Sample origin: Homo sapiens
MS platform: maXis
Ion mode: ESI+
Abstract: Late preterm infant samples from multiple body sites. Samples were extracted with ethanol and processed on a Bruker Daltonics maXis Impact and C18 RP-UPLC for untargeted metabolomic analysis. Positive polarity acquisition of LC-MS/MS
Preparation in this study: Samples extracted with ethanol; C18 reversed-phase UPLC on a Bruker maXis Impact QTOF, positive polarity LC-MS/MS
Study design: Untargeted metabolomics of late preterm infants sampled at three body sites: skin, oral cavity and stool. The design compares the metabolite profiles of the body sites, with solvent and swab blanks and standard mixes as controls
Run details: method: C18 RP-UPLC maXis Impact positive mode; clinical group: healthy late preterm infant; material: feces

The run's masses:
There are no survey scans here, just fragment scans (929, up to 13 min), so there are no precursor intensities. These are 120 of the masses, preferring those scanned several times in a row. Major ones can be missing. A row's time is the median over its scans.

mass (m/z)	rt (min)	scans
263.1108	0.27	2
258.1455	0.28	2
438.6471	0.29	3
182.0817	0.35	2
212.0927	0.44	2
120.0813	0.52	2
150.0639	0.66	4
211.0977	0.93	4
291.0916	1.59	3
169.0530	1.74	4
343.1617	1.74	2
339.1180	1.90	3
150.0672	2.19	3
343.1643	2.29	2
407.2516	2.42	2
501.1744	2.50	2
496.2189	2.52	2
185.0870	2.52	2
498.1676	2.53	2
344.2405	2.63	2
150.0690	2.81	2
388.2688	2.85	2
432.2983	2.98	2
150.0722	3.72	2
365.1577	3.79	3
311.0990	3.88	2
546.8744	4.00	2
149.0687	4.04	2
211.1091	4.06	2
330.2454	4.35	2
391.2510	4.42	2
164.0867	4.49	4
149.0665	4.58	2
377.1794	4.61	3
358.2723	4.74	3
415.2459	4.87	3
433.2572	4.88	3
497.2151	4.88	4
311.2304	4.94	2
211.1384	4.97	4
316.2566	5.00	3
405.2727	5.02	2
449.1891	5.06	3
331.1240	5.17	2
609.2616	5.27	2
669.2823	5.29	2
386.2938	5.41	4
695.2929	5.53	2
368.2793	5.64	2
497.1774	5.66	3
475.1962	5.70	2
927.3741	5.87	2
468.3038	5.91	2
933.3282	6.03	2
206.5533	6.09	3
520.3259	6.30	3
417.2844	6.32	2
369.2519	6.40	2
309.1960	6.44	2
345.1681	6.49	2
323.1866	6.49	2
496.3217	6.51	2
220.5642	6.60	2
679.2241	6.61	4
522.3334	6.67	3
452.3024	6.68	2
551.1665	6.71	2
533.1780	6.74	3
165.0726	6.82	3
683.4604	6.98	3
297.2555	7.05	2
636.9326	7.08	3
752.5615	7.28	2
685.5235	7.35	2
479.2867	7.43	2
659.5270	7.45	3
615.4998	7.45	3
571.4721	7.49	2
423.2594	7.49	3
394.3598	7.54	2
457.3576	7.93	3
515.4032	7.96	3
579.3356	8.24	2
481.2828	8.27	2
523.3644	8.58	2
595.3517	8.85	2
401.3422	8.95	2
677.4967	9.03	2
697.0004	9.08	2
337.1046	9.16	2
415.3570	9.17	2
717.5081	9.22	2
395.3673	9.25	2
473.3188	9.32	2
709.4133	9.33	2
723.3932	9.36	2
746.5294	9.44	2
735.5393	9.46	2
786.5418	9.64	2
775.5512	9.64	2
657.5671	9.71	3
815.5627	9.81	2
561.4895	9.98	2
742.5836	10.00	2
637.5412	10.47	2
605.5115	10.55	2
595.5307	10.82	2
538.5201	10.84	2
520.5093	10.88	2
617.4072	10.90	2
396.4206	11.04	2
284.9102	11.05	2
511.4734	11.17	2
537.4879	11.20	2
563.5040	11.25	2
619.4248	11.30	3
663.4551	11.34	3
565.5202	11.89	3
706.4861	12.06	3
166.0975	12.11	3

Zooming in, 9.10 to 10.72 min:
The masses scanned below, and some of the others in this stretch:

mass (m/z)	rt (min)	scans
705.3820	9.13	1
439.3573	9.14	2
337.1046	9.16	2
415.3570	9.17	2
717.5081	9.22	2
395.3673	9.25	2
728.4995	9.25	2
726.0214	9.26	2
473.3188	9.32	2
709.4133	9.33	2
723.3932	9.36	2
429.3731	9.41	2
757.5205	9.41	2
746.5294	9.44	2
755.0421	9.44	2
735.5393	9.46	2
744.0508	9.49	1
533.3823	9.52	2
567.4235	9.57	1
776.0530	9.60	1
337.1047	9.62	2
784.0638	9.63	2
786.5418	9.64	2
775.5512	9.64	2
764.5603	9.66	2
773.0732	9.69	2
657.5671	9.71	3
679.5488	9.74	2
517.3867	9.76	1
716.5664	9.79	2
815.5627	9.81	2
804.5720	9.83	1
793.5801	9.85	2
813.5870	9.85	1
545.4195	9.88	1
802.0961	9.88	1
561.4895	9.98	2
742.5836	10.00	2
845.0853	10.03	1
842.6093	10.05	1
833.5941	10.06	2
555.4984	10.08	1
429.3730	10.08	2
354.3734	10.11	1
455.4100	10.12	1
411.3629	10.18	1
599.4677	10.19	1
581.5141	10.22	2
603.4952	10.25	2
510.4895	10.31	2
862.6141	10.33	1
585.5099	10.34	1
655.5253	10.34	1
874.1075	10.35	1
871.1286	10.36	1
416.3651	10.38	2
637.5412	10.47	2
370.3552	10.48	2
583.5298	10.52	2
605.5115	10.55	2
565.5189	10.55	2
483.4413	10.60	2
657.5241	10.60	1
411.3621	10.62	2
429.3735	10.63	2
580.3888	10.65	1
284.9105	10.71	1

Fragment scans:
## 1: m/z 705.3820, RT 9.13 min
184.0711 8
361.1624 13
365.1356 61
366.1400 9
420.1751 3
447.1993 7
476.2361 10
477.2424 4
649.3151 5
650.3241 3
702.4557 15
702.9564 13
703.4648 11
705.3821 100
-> Formula C43H49FN4O4 ([M+H]+), rings plus double bonds: 21. No structure assigned.
Annotated peaks:
- 705.3821 = precursor
- 649.3151 = C39H42FN4O4+ (C4H8 lost)
- 184.0711 = C7H10N3O3+

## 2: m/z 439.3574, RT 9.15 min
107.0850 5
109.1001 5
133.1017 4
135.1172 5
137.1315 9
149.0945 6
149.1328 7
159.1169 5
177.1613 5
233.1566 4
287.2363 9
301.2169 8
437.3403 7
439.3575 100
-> Composition C30H47O2+; not identified further.
Annotated peaks:
- 439.3575 = precursor
- 301.2169 = C20H29O2+
- 287.2363 = C20H31O+
- 159.1169 = C12H15+
- 149.1328 = C11H17+
- 137.1315 = C10H17+
- 135.1172 = C10H15+
- 133.1017 = C10H13+
- 109.1001 = C8H13+
- 107.0850 = C8H11+

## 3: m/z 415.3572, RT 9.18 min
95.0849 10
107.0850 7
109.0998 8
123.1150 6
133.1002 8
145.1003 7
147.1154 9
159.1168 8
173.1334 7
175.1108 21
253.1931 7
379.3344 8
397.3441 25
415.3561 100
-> Ion C28H47O2+, likely [M+H]+ of C28H46O2; structure open. Class: Steroids and steroid derivatives.
Possible structures for C28H46O2 [M+H]+ (probability):
- CCC(CCCC1CCC2C3C(=O)C=C4CC(O)CCC4(C)C3CCC12C)C(C)C 0.09
- C=C1C(=CC=C2CCCC3(C)C2CCC3C(C)CCC(C)C(C)C)CC(O)CC1O 0.07
- 7-Ketocampesterol, CC(C)C(C)CCC(C)C1CCC2C3C(=O)C=C4CC(O)CCC4(C)C3CCC12C 0.07
- CCC(C)CCCC(C)C1CCC2C3C(O)C=C4CC(=O)CCC4(C)C3CCC12C 0.05
- CC(CCCC(C)(C)C)C1CCC2C3C(=O)C=C4CC(O)CCC4(C)C3CCC12C 0.05
- something else 0.67
Annotated peaks:
- 415.3561 = precursor
- 397.3441 = C28H45O+ (H2O lost)
- 379.3344 = C28H43+ (2 H2O lost)
- 175.1108 = C12H15O+
- 173.1334 = C13H17+
- 159.1168 = C12H15+
- 145.1003 = C11H13+
- 133.1002 = C10H13+
- 107.0850 = C8H11+
- 95.0849 = C7H11+

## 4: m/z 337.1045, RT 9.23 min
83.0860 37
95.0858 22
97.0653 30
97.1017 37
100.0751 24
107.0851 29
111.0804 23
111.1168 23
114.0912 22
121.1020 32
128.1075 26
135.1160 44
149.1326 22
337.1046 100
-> Best ion formula, uncertain: C18H18NaO5+. This scan alone may not settle the call.

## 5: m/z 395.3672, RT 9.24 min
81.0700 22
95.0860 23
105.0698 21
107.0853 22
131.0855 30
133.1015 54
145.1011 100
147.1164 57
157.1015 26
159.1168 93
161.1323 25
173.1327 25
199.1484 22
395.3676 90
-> Best ion formula, uncertain: C29H47+. Class: Steroids and steroid derivatives.
Possible structures (probability):
- Ikshusterol, CCC(CCC(C)C1CCC2C3C(O)C=C4CC(O)CCC4(C)C3CCC12C)C(C)C as [M+H-2H2O]+ 0.19
- Stigmast-4-ene-3,6-diol, CCC(CCC(C)C1CCC2C3CC(O)C4=CC(O)CCC4(C)C3CCC12C)C(C)C as [M+H-2H2O]+ 0.04
- CCC(CCC(C)C1CCC2C3C=CC4=CC=CCC4(C)C3CCC12C)C(C)C as [M+H]+ 0.04
- something else 0.73
Annotated peaks:
- 395.3676 = precursor
- 199.1484 = C15H19+
- 173.1327 = C13H17+
- 161.1323 = C12H17+
- 159.1168 = C12H15+
- 157.1015 = C12H13+
- 147.1164 = C11H15+
- 145.1011 = C11H13+
- 133.1015 = C10H13+
- 131.0855 = C10H11+
- 107.0853 = C8H11+
- 105.0698 = C8H9+
- 95.0860 = C7H11+
- 81.0700 = C6H9+

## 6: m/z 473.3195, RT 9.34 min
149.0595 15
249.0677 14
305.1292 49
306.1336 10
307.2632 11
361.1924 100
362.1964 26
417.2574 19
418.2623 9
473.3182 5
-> Ion C29H46O3P+, likely [M+H]+ of C29H45O3P; structure open.
Possible structures for C29H45O3P [M+H]+ (probability):
- CC(C)(C)c1ccc(OP(C)(=O)Oc2ccc(C(C)(C)C)cc2C(C)(C)C)c(C(C)(C)C)c1 0.25
- bis(2,4-ditert-butylphenyl) methyl phosphite, COP(Oc1ccc(C(C)(C)C)cc1C(C)(C)C)Oc1ccc(C(C)(C)C)cc1C(C)(C)C 0.14
- Cc1cc(C(C)(C)C)c(OP(O)Oc2ccc(C(C)(C)C)cc2C(C)(C)C)c(C(C)(C)C)c1 0.11
- something else 0.50
Annotated peaks:
- 473.3182 = precursor
- 417.2574 = C25H38O3P+ (C4H8 lost)
- 361.1924 = C21H30O3P+
- 305.1292 = C17H22O3P+
- 249.0677 = C13H14O3P+

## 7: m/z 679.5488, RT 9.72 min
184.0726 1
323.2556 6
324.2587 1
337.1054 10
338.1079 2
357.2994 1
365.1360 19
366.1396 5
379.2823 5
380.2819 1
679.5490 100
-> Best ion formula, uncertain: C39H76NaO7+. Another ion of the same compound would help confirm this.

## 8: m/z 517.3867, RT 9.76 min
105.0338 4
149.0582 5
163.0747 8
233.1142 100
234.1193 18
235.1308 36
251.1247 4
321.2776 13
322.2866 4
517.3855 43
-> Ion C30H54NaO5+, likely [M+Na]+ of C30H54O5; structure open.
Annotated peaks:
- 517.3855 = precursor
- 251.1247 = C12H20NaO4+
- 235.1308 = C12H20NaO3+
- 233.1142 = C12H18NaO3+
- 163.0747 = C10H11O2+
- 149.0582 = C7H10NaO2+
- 105.0338 = C7H5O+

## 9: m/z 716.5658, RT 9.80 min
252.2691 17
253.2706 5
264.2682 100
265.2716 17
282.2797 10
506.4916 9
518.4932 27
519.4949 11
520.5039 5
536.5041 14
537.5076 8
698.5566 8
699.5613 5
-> Ion C40H78NO9+, likely [M+H]+ of C40H77NO9; structure open.
Annotated peaks:
- 698.5566 = C40H76NO8+ (H2O lost)
- 537.5076 = C38H65O+
- 536.5041 = C34H66NO3+
- 518.4932 = C34H64NO2+
- 506.4916 = C33H64NO2+
- 282.2797 = C18H36NO+
- 264.2682 = C18H34N+
- 252.2691 = C17H34N+

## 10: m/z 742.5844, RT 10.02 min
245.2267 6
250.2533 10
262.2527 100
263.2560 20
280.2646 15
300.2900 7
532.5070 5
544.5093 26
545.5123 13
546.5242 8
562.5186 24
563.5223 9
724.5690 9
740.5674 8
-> Ion C42H80NO9+, likely [M+H]+ of C42H79NO9; structure open. Class: Sphingolipids.
Annotated peaks:
- 724.5690 = C42H78NO8+ (H2O lost)
- 562.5186 = C36H68NO3+
- 546.5242 = C36H68NO2+
- 544.5093 = C36H66NO2+
- 532.5070 = C35H66NO2+
- 300.2900 = C18H38NO2+
- 280.2646 = C18H34NO+
- 262.2527 = C18H32N+
- 250.2533 = C17H32N+
- 245.2267 = C18H29+

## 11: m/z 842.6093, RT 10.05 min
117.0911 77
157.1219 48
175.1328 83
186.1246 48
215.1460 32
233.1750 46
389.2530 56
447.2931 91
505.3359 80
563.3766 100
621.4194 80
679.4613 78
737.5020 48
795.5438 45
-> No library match. No confident formula.

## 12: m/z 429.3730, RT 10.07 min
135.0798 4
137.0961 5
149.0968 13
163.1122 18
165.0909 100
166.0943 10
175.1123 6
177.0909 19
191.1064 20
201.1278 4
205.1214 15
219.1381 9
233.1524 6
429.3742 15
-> Composition C29H49O2+; not identified further.
Possible structures (probability):
- Cc1c(C)c2c(c(C)c1O)C=CC(C)(CCCC(C)CCCC(C)CCCC(C)C)O2 as [M+H]+ 0.12
- Tocopherylquinone, CC1=C(C)C(=O)C(CCC(C)(O)CCCC(C)CCCC(C)CCCC(C)C)=C(C)C1=O as [M+H-H2O]+ 0.09
- Cc1c(C)c2c(c(C)c1O)CCC(C)(CCCC(C)CCCC(C)CCCC(C)(C)O)O2 as [M+H-H2O]+ 0.04
- 13-hydroxy-alpha-tocopherol, Cc1c(C)c2c(c(C)c1O)CCC(C)(CCCC(C)CCCC(C)CCCC(C)CO)O2 as [M+H-H2O]+ 0.03
- something else 0.72
Annotated peaks:
- 429.3742 = precursor
- 233.1524 = C15H21O2+
- 219.1381 = C14H19O2+
- 205.1214 = C13H17O2+
- 201.1278 = C14H17O+
- 191.1064 = C12H15O2+
- 177.0909 = C11H13O2+
- 175.1123 = C12H15O+
- 165.0909 = C10H13O2+
- 163.1122 = C11H15O+
- 149.0968 = C10H13O+
- 137.0961 = C9H13O+
- 135.0798 = C9H11O+

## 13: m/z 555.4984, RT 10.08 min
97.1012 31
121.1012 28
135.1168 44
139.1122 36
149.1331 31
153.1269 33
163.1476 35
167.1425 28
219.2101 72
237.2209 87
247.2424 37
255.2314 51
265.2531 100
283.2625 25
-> Ion C34H67O5+, likely [M+H]+ of C34H66O5; structure open. Class: Fatty Acyls.
Annotated peaks:
- 283.2625 = C18H35O2+
- 265.2531 = C18H33O+
- 255.2314 = C16H31O2+
- 247.2424 = C18H31+
- 237.2209 = C16H29O+
- 219.2101 = C16H27+
- 167.1425 = C11H19O+
- 163.1476 = C12H19+
- 153.1269 = C10H17O+
- 149.1331 = C11H17+
- 139.1122 = C9H15O+
- 135.1168 = C10H15+
- 121.1012 = C9H13+
- 97.1012 = C7H13+

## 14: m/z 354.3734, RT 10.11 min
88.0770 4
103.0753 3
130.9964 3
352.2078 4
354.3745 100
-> Composition C23H48NO+; not identified further. This scan alone may not settle the call.

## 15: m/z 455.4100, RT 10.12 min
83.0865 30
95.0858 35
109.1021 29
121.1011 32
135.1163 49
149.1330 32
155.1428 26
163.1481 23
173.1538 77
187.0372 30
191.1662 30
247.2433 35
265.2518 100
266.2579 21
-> Ion C28H55O4+, likely [M+H]+ of C28H54O4; structure open. Class: Fatty Acyls.
Annotated peaks:
- 265.2518 = C18H33O+
- 247.2433 = C18H31+
- 173.1538 = C10H21O2+
- 163.1481 = C12H19+
- 155.1428 = C10H19O+
- 149.1330 = C11H17+
- 135.1163 = C10H15+
- 121.1011 = C9H13+
- 109.1021 = C8H13+
- 95.0858 = C7H11+
- 83.0865 = C6H11+

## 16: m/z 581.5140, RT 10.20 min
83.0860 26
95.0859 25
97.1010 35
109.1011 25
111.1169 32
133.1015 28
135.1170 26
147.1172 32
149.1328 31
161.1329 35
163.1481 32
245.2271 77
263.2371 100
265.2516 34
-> Best ion formula, uncertain: C36H69O5+.
Annotated peaks:
- 265.2516 = C18H33O+
- 263.2371 = C18H31O+
- 245.2271 = C18H29+
- 163.1481 = C12H19+
- 161.1329 = C12H17+
- 149.1328 = C11H17+
- 147.1172 = C11H15+
- 135.1170 = C10H15+
- 133.1015 = C10H13+
- 111.1169 = C8H15+
- 109.1011 = C8H13+
- 97.1010 = C7H13+
- 95.0859 = C7H11+
- 83.0860 = C6H11+

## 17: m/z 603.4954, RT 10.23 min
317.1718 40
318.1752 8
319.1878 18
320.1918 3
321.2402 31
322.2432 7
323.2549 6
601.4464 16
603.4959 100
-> Best ion formula, uncertain: C36H68NaO5+.
Possible structures for C36H68O5 [M+Na]+ (probability):
- [(Z,12R)-12-hydroxyoctadec-9-enoyl] 12-hydroxyoctadecanoate, CCCCCCC(O)CC=CCCCCCCCC(=O)OC(=O)CCCCCCCCCCC(O)CCCCCC 0.09
- 10-[(E)-17-carboxyheptadec-6-en-9-yl]oxyoctadecanoic acid, CCCCCC=CCC(CCCCCCCCC(=O)O)OC(CCCCCCCC)CCCCCCCCC(=O)O 0.08
- 12-(12-hydroxyoctadecanoyloxy)octadec-9-enoic acid, CCCCCCC(O)CCCCCCCCCCC(=O)OC(CC=CCCCCCCCC(=O)O)CCCCCC 0.07
- something else 0.76
Annotated peaks:
- 603.4959 = precursor
- 323.2549 = C18H36NaO3+
- 319.1878 = C17H28NaO4+

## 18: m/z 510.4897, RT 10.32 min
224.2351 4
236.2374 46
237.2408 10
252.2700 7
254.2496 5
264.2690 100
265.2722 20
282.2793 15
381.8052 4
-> Cer 32:1;O2, C32H63NO3, [M+H]+; ceramide by its class-specific fragments. Sum composition; the individual chains are not resolved.
Annotated peaks:
- 282.2793 = C18H36NO+
- 264.2690 = C18H34N+
- 254.2496 = C16H32NO+
- 252.2700 = C17H34N+
- 236.2374 = C16H30N+

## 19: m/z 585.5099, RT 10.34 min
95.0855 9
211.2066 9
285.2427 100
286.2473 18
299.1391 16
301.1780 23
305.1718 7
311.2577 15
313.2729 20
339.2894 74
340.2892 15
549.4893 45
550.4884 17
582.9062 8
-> Best ion formula, uncertain: C35H69O6+.
Annotated peaks:
- 549.4893 = C35H65O4+ (2 H2O lost)
- 339.2894 = C21H39O3+
- 313.2729 = C19H37O3+
- 311.2577 = C19H35O3+
- 285.2427 = C17H33O3+
- 211.2066 = C14H27O+
- 95.0855 = C7H11+

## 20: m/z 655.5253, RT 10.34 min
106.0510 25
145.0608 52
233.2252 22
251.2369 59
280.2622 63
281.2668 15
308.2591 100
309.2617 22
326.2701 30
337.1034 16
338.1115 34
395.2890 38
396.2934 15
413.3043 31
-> Ion C37H71N2O7+, likely [M+H]+ of C37H70N2O7; structure open. Class: Carboxylic acids and derivatives.
Possible structures for C37H70N2O7 [M+H]+ (probability):
- CC(C)CCCCCCCCCCCC(=O)OC(CCCCCCCCCCCC(C)C)CC(=O)NCC(=O)NC(CO)C(=O)O 0.49
- NAGlySer 15:0/17:0, CCCCCCCCCCCCCCC(=O)OC(CCCCCCCC)CCCCCCCC(=O)NCC(=O)NC(CO)C(=O)O 0.05
- something else 0.46
Annotated peaks:
- 413.3043 = C22H41N2O5+
- 395.2890 = C22H39N2O4+
- 326.2701 = C19H36NO3+
- 308.2591 = C19H34NO2+
- 280.2622 = C18H34NO+
- 251.2369 = C17H31O+
- 233.2252 = C17H29+
- 145.0608 = C5H9N2O3+
- 106.0510 = C3H8NO3+

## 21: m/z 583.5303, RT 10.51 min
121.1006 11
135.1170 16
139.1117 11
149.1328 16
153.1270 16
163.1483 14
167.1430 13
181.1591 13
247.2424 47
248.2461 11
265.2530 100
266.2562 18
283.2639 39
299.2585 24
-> Ion C36H71O5+, likely [M+H]+ of C36H70O5; structure open.
Possible structures for C36H70O5 [M+H]+ (probability):
- 12-(12-hydroxyoctadecanoyloxy)octadecanoic acid, CCCCCCC(O)CCCCCCCCCCC(=O)OC(CCCCCC)CCCCCCCCCCC(=O)O 0.13
- 12-(7-hydroxyoctadecanoyloxy)octadecanoic acid, CCCCCCCCCCCC(O)CCCCCC(=O)OC(CCCCCC)CCCCCCCCCCC(=O)O 0.06
- something else 0.81
Annotated peaks:
- 299.2585 = C18H35O3+
- 283.2639 = C18H35O2+
- 265.2530 = C18H33O+
- 247.2424 = C18H31+
- 181.1591 = C12H21O+
- 167.1430 = C11H19O+
- 163.1483 = C12H19+
- 153.1270 = C10H17O+
- 149.1328 = C11H17+
- 139.1117 = C9H15O+
- 135.1170 = C10H15+
- 121.1006 = C9H13+

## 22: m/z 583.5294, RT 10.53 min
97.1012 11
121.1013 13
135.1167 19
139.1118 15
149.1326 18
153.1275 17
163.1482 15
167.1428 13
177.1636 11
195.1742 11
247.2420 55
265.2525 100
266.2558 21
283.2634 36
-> Ion C36H71O5+, likely [M+H]+ of C36H70O5; structure open. Class: Fatty Acyls.
Possible structures for C36H70O5 [M+H]+ (probability):
- 12-(12-hydroxyoctadecanoyloxy)octadecanoic acid, CCCCCCC(O)CCCCCCCCCCC(=O)OC(CCCCCC)CCCCCCCCCCC(=O)O 0.13
- 12-(7-hydroxyoctadecanoyloxy)octadecanoic acid, CCCCCCCCCCCC(O)CCCCCC(=O)OC(CCCCCC)CCCCCCCCCCC(=O)O 0.06
- something else 0.81
Annotated peaks:
- 283.2634 = C18H35O2+
- 265.2525 = C18H33O+
- 247.2420 = C18H31+
- 195.1742 = C13H23O+
- 177.1636 = C13H21+
- 167.1428 = C11H19O+
- 163.1482 = C12H19+
- 153.1275 = C10H17O+
- 149.1326 = C11H17+
- 139.1118 = C9H15O+
- 135.1167 = C10H15+
- 121.1013 = C9H13+
- 97.1012 = C7H13+

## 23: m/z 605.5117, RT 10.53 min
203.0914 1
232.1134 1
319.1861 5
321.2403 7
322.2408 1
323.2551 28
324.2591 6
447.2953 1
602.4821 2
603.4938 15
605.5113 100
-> Elutes with scan 21, and the two masses fit one molecule, C36H70O5, as [M+H]+ there and [M+Na]+ here. The ion is then C36H70NaO5+.
Annotated peaks:
- 605.5113 = precursor
- 323.2551 = C18H36NaO3+
- 203.0914 = C9H15O5+

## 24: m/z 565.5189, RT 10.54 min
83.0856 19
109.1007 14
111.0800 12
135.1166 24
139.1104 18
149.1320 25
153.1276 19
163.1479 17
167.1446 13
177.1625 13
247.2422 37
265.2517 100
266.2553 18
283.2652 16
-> Elutes with scan 21, and together they fit one molecule, C36H70O5, as [M+H]+ there and [M+H-H2O]+ here. The ion is then C36H69O4+.
Annotated peaks:
- 283.2652 = C18H35O2+
- 265.2517 = C18H33O+
- 247.2422 = C18H31+
- 167.1446 = C11H19O+
- 163.1479 = C12H19+
- 153.1276 = C10H17O+
- 149.1320 = C11H17+
- 135.1166 = C10H15+
- 111.0800 = C7H11O+
- 109.1007 = C8H13+
- 83.0856 = C6H11+

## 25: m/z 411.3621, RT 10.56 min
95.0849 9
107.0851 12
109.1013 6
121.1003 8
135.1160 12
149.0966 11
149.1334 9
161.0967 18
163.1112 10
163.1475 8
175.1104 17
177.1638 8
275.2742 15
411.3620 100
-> Composition C29H47O+; not identified further. Class: Steroids and steroid derivatives.
Possible structures for C29H46O [M+H]+ (probability):
- Stigmasta-4,6-dien-3-one, CCC(CCC(C)C1CCC2C3C=CC4=CC(=O)CCC4(C)C3CCC12C)C(C)C 0.36
- Stigmasta-3,5-dien-7-one, CCC(CCC(C)C1CCC2C3C(=O)C=C4C=CCCC4(C)C3CCC12C)C(C)C 0.06
- something else 0.58
Annotated peaks:
- 411.3620 = precursor
- 275.2742 = C20H35+
- 177.1638 = C13H21+
- 163.1475 = C12H19+
- 163.1112 = C11H15O+
- 161.0967 = C11H13O+
- 149.1334 = C11H17+
- 149.0966 = C10H13O+
- 135.1160 = C10H15+
- 121.1003 = C9H13+
- 109.1013 = C8H13+
- 107.0851 = C8H11+
- 95.0849 = C7H11+

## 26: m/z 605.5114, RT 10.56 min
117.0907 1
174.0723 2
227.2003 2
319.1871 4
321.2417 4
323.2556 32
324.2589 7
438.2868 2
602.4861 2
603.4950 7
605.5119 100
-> Comes out with scan 21, and together they fit one molecule, C36H70O5, as [M+H]+ there and [M+Na]+ here. The ion is then C36H70NaO5+.
Annotated peaks:
- 605.5119 = precursor
- 323.2556 = C18H36NaO3+
- 227.2003 = C14H27O2+
- 117.0907 = C6H13O2+

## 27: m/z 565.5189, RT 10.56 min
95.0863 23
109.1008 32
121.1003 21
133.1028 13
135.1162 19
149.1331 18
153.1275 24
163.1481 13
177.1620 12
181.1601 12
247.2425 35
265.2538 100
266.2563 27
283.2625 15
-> Comes out with scan 21, and together they fit one molecule, C36H70O5, as [M+H]+ there and [M+H-H2O]+ here. So this ion is probably C36H69O4+.
Annotated peaks:
- 283.2625 = C18H35O2+
- 265.2538 = C18H33O+
- 247.2425 = C18H31+
- 181.1601 = C12H21O+
- 163.1481 = C12H19+
- 153.1275 = C10H17O+
- 149.1331 = C11H17+
- 135.1162 = C10H15+
- 121.1003 = C9H13+
- 109.1008 = C8H13+
- 95.0863 = C7H11+

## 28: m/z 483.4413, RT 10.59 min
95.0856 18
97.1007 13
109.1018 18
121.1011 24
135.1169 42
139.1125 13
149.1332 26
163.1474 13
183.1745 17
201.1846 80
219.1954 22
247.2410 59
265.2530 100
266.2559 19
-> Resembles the [M+H]+ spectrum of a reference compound (CCCCCCCCCCCCCCCCCCCC(OC(=O)CCCCCCCCCCC)C(=O)O, m/z 525.4877); the precursor differs by -C3H6. That gives C30H58O4 ([M+H]+). The link is tentative.
Annotated peaks:
- 265.2530 = C18H33O+
- 247.2410 = C18H31+
- 219.1954 = C12H27O3+
- 201.1846 = C12H25O2+
- 163.1474 = C12H19+
- 149.1332 = C11H17+
- 139.1125 = C9H15O+
- 135.1169 = C10H15+
- 121.1011 = C9H13+
- 109.1018 = C8H13+

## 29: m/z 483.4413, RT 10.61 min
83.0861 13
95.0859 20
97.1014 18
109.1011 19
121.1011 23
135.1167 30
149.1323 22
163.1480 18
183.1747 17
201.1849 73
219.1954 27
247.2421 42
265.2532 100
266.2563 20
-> Ion C30H59O4+, likely [M+H]+ of C30H58O4; structure open.
Possible structures for C30H58O4 [M+H]+ (probability):
- 10-dodecanoyloxyoctadecanoic acid, CCCCCCCCCCCC(=O)OC(CCCCCCCC)CCCCCCCCC(=O)O 0.16
- 12-dodecanoyloxyoctadecanoic acid, CCCCCCCCCCCC(=O)OC(CCCCCC)CCCCCCCCCCC(=O)O 0.08
- 11-dodecanoyloxyoctadecanoic acid, CCCCCCCCCCCC(=O)OC(CCCCCCC)CCCCCCCCCC(=O)O 0.04
- FAHFA 30:0, CCCCCCCCCCCC(=O)OC(CCCCCCCCC)CCCCCCCC(=O)O 0.04
- 13-dodecanoyloxyoctadecanoic acid, CCCCCCCCCCCC(=O)OC(CCCCC)CCCCCCCCCCCC(=O)O 0.03
- something else 0.65
Annotated peaks:
- 265.2532 = C18H33O+
- 247.2421 = C18H31+
- 219.1954 = C12H27O3+
- 201.1849 = C12H25O2+
- 183.1747 = C12H23O+
- 163.1480 = C12H19+
- 149.1323 = C11H17+
- 135.1167 = C10H15+
- 121.1011 = C9H13+
- 109.1011 = C8H13+
- 97.1014 = C7H13+
- 95.0859 = C7H11+
- 83.0861 = C6H11+

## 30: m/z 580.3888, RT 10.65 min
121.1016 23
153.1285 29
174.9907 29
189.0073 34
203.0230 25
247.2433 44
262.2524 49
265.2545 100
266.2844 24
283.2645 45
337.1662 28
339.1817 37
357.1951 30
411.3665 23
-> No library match. No confident formula. Low-mass fragments fit 153.1285 C10H17O+, 121.1016 C9H13+.

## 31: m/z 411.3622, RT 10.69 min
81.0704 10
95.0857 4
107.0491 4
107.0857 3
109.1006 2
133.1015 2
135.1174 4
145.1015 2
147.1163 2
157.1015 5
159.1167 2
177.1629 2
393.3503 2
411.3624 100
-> Composition C29H47O+; not identified further.
Annotated peaks:
- 411.3624 = precursor
- 393.3503 = C29H45+ (H2O lost)
- 177.1629 = C13H21+
- 159.1167 = C12H15+
- 157.1015 = C12H13+
- 147.1163 = C11H15+
- 145.1015 = C11H13+
- 135.1174 = C10H15+
- 133.1015 = C10H13+
- 109.1006 = C8H13+
- 107.0857 = C8H11+
- 107.0491 = C7H7O+
- 95.0857 = C7H11+
- 81.0704 = C6H9+

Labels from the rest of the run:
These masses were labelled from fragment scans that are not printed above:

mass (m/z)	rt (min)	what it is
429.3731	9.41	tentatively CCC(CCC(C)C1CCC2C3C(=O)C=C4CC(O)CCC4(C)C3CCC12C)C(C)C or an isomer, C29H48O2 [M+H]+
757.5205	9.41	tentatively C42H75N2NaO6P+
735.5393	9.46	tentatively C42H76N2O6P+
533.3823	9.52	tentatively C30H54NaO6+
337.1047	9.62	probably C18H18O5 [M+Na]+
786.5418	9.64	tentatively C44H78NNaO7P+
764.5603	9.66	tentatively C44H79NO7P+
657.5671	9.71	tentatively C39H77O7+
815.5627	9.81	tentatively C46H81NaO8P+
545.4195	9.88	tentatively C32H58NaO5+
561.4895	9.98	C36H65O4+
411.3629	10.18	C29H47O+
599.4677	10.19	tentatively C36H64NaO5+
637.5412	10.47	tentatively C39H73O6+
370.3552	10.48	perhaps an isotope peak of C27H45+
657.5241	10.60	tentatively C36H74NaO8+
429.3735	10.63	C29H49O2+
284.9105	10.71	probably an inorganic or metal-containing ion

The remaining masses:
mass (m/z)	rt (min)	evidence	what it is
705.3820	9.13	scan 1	probably C43H49FN4O4 [M+H]+
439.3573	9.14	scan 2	C30H47O2+
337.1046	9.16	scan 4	tentatively C18H18NaO5+
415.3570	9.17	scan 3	probably C28H46O2 [M+H]+
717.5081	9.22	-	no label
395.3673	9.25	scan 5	tentatively C29H47+
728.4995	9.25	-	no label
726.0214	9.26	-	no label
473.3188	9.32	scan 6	probably C29H45O3P [M+H]+
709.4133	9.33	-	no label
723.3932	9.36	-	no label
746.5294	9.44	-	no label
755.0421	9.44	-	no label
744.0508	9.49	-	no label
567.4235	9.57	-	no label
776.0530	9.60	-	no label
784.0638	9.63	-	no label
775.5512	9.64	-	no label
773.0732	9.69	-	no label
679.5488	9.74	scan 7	tentatively C39H76NaO7+
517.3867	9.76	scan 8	probably C30H54O5 [M+Na]+
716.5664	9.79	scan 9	probably C40H77NO9 [M+H]+
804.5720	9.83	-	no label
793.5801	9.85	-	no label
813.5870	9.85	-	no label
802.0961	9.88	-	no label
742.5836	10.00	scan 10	probably C42H79NO9 [M+H]+
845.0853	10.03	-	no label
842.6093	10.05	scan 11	no label
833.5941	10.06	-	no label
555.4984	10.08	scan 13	probably C34H66O5 [M+H]+
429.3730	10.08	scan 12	C29H49O2+
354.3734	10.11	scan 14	probably C23H48NO+
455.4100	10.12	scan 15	probably C28H54O4 [M+H]+
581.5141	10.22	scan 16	tentatively C36H69O5+
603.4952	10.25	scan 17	tentatively C36H68NaO5+
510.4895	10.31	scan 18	Cer 32:1;O2, C32H63NO3 [M+H]+
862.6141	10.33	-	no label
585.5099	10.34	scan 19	tentatively C35H69O6+
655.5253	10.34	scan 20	probably C37H70N2O7 [M+H]+
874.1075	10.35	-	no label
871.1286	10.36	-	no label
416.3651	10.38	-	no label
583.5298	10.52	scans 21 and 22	probably C36H70O5 [M+H]+
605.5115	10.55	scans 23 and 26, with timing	probably [M+Na]+ of the molecule that gives 583.5298 (C36H70O5)
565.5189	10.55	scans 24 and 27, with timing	probably [M+H-H2O]+ of the molecule that gives 583.5298 (C36H70O5)
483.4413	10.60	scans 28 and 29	probably C30H58O4 [M+H]+
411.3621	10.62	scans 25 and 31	C29H47O+
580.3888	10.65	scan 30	no label

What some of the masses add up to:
- At 10.52 min, 3 masses probably come from one molecule, C36H70O5: 583.5298 [M+H]+, 605.5115 [M+Na]+ and 565.5189 [M+H-H2O]+.